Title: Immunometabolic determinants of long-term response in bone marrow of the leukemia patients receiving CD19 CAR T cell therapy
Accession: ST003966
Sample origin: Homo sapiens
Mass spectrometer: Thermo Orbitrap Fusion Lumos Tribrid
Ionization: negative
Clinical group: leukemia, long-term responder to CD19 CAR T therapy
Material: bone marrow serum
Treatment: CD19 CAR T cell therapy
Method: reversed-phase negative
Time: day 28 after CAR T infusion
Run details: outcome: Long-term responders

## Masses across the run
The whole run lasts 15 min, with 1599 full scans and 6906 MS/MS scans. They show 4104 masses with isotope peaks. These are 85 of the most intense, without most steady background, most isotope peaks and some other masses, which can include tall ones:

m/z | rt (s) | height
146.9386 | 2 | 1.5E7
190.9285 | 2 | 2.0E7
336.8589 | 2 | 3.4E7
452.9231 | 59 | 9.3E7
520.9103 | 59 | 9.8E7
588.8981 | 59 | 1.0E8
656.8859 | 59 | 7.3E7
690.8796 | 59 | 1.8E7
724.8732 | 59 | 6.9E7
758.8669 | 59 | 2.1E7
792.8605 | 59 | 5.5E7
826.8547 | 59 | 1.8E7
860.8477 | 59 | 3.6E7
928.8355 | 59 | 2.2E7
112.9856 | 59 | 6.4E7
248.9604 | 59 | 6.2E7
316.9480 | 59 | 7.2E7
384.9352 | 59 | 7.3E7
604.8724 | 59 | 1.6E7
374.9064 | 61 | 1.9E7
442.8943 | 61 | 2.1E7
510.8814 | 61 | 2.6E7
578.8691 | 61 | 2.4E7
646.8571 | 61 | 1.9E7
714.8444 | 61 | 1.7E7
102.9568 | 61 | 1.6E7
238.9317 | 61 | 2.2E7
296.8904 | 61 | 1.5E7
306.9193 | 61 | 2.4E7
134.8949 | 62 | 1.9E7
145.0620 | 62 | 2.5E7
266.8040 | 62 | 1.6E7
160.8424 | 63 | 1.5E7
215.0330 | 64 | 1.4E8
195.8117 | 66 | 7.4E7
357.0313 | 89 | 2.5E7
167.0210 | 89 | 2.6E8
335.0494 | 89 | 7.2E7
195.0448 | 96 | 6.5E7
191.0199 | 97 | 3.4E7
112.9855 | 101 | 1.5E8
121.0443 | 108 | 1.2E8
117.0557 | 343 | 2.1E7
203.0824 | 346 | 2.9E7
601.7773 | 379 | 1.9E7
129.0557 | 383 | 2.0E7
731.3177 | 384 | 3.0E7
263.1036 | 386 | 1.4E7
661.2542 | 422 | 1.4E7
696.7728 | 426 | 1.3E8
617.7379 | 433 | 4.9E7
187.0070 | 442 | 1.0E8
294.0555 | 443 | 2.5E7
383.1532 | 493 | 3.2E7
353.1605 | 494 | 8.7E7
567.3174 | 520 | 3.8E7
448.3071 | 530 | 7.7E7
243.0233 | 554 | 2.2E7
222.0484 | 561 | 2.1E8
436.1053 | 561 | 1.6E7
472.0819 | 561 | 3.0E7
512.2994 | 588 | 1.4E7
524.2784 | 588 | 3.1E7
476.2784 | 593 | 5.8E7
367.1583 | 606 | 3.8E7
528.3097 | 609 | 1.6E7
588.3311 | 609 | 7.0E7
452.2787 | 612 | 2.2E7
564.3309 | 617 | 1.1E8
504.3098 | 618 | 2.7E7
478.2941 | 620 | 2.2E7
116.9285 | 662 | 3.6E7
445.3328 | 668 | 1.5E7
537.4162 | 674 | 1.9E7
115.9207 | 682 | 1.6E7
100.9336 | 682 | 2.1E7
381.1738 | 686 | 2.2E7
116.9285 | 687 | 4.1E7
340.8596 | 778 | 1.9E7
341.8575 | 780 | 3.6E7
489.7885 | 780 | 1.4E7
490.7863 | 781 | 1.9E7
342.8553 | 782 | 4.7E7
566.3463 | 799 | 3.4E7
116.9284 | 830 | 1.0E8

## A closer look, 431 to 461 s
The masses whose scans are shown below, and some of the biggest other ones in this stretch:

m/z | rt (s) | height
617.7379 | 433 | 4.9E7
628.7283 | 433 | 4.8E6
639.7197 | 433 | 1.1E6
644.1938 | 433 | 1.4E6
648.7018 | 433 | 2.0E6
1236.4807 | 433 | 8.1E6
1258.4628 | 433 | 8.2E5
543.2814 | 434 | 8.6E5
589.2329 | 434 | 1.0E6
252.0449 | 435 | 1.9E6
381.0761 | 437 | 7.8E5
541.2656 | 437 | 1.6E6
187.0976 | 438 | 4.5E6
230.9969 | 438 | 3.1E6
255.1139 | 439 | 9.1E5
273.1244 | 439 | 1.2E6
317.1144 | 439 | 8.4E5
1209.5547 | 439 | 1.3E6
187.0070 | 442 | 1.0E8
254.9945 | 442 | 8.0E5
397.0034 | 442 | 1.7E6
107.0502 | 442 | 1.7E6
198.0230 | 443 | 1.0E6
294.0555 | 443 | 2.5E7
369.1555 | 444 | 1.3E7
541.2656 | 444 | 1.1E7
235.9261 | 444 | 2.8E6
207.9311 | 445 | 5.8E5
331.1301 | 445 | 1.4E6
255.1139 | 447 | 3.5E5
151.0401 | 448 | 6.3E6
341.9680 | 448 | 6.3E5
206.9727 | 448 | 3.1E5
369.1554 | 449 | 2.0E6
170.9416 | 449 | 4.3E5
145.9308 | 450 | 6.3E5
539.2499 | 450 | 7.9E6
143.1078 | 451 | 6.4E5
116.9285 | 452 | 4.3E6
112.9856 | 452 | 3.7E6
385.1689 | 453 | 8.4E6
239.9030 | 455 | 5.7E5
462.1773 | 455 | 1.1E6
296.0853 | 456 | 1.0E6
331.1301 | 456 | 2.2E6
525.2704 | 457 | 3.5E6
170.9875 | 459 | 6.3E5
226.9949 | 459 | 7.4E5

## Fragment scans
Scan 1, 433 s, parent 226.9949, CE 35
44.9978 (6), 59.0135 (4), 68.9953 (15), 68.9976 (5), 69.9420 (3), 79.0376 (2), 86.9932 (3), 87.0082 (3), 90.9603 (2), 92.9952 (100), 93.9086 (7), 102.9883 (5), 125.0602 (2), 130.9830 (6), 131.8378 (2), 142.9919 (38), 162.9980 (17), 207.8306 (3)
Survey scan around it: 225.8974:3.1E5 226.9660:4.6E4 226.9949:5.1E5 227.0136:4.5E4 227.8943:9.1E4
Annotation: Ion formula C5H2F7O2-; adduct and structure open.
Annotated peaks: 162.9980 C4HF6- (CHFO2 lost) | 142.9919 C4F5- (CH2F2O2 lost) | 92.9952 C3F3- (C2H2F4O2 lost) | 68.9953 CF3- (C4H2F4O2 lost) | 44.9978 CHO2- (C4HF7 lost)

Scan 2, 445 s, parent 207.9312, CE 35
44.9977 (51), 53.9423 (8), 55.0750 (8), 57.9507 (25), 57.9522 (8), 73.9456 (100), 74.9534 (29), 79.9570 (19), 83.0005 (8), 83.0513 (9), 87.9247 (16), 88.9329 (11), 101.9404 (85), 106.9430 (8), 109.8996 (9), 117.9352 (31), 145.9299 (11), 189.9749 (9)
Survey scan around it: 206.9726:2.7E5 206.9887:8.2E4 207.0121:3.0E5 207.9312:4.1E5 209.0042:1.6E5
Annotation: Likely inorganic or metal-containing ion.

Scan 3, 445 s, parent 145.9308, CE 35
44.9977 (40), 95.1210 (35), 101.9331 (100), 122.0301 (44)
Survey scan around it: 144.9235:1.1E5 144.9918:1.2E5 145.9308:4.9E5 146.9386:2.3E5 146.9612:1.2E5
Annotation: Likely inorganic or metal-containing ion. A better scan would help confirm this.

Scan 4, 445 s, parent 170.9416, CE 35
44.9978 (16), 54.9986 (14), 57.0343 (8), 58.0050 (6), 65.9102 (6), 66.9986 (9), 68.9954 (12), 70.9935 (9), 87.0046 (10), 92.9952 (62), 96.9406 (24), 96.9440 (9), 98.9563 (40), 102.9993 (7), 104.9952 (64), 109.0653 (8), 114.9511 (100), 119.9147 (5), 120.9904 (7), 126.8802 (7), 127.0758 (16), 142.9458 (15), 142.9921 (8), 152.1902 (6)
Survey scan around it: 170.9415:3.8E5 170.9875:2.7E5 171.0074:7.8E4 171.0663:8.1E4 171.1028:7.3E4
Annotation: No confident formula. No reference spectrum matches. The spectrum may be mixed.

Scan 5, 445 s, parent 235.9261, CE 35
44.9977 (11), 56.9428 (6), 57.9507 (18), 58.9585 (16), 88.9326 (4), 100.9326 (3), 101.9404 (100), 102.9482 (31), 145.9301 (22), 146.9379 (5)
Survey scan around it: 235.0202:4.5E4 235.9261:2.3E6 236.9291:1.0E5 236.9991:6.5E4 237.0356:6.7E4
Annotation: Likely inorganic or metal-containing ion.

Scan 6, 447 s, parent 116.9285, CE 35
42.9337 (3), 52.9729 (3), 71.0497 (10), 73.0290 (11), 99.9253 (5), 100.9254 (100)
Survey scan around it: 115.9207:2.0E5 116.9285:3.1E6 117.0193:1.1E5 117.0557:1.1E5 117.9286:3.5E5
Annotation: Likely inorganic or metal-containing ion.

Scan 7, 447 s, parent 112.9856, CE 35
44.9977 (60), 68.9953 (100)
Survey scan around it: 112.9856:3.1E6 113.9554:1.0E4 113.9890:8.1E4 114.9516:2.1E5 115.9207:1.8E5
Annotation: [M-H]- of C2HF3O2, probably Trifluoroacetic acid, O=C(O)C(F)(F)F. Likely class: Carboxylic acids and derivatives.
Structure candidates for C2HF3O2 [M-H]-, most likely first: Trifluoroacetic acid, O=C(O)C(F)(F)F: 0.81 | something else: 0.19
Annotated peaks: 68.9953 CF3- (CO2 lost)

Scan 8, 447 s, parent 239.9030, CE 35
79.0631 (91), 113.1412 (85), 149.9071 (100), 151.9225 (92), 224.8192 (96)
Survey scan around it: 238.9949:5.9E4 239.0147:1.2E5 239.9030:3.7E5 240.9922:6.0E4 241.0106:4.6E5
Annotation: Likely inorganic or metal-containing ion.

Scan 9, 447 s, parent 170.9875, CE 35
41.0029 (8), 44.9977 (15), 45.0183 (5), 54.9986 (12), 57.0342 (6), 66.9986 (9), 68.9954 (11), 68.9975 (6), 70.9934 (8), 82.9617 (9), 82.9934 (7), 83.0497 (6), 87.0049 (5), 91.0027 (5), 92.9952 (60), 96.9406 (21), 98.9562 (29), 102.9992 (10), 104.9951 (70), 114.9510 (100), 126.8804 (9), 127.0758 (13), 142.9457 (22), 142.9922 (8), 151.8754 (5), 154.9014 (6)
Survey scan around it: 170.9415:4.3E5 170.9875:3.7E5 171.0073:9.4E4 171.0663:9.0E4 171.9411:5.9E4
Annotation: Tentative composition C5F5O-. The call may need more than this one scan. Much of the strong signal is not assigned to this ion. The spectrum may be mixed.

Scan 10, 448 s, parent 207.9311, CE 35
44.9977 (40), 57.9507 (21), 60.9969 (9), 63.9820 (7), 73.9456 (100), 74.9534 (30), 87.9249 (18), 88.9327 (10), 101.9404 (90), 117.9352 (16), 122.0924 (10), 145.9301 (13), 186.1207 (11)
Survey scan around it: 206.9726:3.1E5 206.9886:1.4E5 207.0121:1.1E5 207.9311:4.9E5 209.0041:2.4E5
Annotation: Likely inorganic or metal-containing ion.

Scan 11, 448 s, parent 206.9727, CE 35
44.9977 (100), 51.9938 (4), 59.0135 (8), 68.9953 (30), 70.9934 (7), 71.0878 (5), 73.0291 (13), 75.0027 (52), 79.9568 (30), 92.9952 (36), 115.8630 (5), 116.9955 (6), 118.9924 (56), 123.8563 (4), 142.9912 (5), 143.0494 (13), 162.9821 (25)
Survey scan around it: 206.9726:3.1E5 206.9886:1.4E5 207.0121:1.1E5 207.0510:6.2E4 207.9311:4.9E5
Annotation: No confident formula. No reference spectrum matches. The spectrum may be mixed.

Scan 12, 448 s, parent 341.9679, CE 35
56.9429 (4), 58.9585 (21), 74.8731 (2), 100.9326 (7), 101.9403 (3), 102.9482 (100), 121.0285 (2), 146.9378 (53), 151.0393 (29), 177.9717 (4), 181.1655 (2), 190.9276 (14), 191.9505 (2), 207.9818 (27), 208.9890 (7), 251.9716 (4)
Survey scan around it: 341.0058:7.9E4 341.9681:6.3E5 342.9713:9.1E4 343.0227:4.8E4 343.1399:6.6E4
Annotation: Likely inorganic or metal-containing ion.

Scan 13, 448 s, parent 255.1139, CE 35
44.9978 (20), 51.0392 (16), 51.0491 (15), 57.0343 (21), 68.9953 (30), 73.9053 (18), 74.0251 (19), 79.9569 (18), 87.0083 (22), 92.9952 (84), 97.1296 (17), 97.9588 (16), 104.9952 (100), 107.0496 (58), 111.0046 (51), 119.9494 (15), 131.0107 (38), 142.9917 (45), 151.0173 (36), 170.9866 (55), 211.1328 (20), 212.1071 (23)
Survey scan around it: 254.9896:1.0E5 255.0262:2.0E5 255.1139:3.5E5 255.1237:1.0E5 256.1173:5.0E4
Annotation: Ion formula C15H15N2O2-; adduct and structure open. A better scan would help confirm this. Much of the strong signal is not assigned to this ion. The spectrum may be mixed.

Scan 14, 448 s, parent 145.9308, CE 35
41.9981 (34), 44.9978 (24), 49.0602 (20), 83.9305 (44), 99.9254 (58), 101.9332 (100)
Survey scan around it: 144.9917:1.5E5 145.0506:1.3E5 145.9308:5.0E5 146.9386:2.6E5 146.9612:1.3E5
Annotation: Likely inorganic or metal-containing ion.

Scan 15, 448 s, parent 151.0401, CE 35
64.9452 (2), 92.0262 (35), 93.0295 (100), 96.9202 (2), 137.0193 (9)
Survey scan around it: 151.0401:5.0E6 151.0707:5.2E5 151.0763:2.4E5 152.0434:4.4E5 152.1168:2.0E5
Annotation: Likely formula C8H8O3 ([M-H]-, ion C8H7O3-). Much of the strong signal is not assigned to this ion.

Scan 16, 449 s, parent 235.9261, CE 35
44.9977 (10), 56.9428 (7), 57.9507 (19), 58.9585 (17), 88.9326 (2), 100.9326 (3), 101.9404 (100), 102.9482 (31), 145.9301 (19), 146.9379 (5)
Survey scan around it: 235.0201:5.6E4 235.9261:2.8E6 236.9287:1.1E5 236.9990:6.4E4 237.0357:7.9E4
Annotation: Likely inorganic or metal-containing ion.

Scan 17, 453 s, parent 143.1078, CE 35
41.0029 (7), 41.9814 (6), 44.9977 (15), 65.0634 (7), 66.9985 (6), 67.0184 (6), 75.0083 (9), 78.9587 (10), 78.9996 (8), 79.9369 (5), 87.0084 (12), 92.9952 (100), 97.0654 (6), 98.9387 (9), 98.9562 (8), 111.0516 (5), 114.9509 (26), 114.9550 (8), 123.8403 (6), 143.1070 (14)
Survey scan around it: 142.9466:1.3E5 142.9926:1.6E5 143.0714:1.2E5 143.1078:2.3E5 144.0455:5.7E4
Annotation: Ion formula C8H15O2-; adduct and structure open. Much of the strong signal is not assigned to this ion. The spectrum may be mixed.

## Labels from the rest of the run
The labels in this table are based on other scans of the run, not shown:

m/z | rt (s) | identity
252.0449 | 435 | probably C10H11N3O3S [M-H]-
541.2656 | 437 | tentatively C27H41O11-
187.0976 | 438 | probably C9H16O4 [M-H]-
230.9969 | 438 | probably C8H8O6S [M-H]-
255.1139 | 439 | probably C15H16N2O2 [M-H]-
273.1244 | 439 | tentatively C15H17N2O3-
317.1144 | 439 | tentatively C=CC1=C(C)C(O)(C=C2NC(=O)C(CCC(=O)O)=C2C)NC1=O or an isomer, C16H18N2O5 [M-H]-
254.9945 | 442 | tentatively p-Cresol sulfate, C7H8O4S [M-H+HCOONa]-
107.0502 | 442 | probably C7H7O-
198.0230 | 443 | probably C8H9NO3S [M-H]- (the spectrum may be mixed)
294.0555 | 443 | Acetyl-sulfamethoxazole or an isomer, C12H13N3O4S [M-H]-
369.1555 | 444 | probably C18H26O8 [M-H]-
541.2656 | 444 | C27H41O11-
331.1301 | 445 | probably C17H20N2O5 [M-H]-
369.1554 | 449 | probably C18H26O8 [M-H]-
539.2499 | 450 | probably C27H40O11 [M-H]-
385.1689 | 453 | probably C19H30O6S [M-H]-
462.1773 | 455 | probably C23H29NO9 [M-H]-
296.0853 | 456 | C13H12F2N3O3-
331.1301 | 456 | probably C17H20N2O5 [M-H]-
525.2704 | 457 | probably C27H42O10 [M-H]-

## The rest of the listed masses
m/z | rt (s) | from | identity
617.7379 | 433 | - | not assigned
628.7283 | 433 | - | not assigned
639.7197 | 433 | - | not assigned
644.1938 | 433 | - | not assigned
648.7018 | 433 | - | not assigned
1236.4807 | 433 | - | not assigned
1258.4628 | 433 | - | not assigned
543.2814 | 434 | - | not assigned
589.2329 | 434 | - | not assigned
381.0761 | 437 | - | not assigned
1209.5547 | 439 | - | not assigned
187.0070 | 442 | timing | probably [M-H]- of the molecule that gives 254.9945 (tentatively p-Cresol sulfate)
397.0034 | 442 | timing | probably [2M+Na-2H]- of the molecule that gives 254.9945 (tentatively p-Cresol sulfate)
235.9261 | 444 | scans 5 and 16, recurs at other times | probably an inorganic or metal-containing ion (perhaps background, or a peak's tail)
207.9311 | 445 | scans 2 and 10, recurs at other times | probably an inorganic or metal-containing ion (perhaps background, or a peak's tail)
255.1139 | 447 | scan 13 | probably C15H15N2O2- (the spectrum may be mixed)
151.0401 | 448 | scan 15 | probably C8H8O3 [M-H]- (the spectrum may be mixed)
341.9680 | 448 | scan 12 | probably an inorganic or metal-containing ion
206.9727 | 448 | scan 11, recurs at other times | not assigned (perhaps background, or a peak's tail)
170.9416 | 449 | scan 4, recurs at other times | not assigned (perhaps background, or a peak's tail)
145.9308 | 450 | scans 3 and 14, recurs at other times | probably an inorganic or metal-containing ion (perhaps background, or a peak's tail)
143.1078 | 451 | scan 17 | probably C8H15O2- (the spectrum may be mixed)
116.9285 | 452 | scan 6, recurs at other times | probably an inorganic or metal-containing ion (perhaps background, or a peak's tail)
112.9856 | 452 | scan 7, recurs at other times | likely Trifluoroacetic acid, C2HF3O2 [M-H]-, usually a lab contaminant (perhaps background, or a peak's tail)
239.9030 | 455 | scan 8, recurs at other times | probably an inorganic or metal-containing ion (perhaps background, or a peak's tail)
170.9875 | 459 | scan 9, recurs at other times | tentatively C5F5O- (the spectrum may be mixed) (perhaps background, or a peak's tail)
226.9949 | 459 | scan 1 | C5H2F7O2-

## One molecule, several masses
- At 442 s, 3 masses probably come from one molecule, tentatively p-Cresol sulfate (C7H8O4S): 254.9945 [M-H+HCOONa]-, 187.0070 [M-H]- and 397.0034 [2M+Na-2H]-.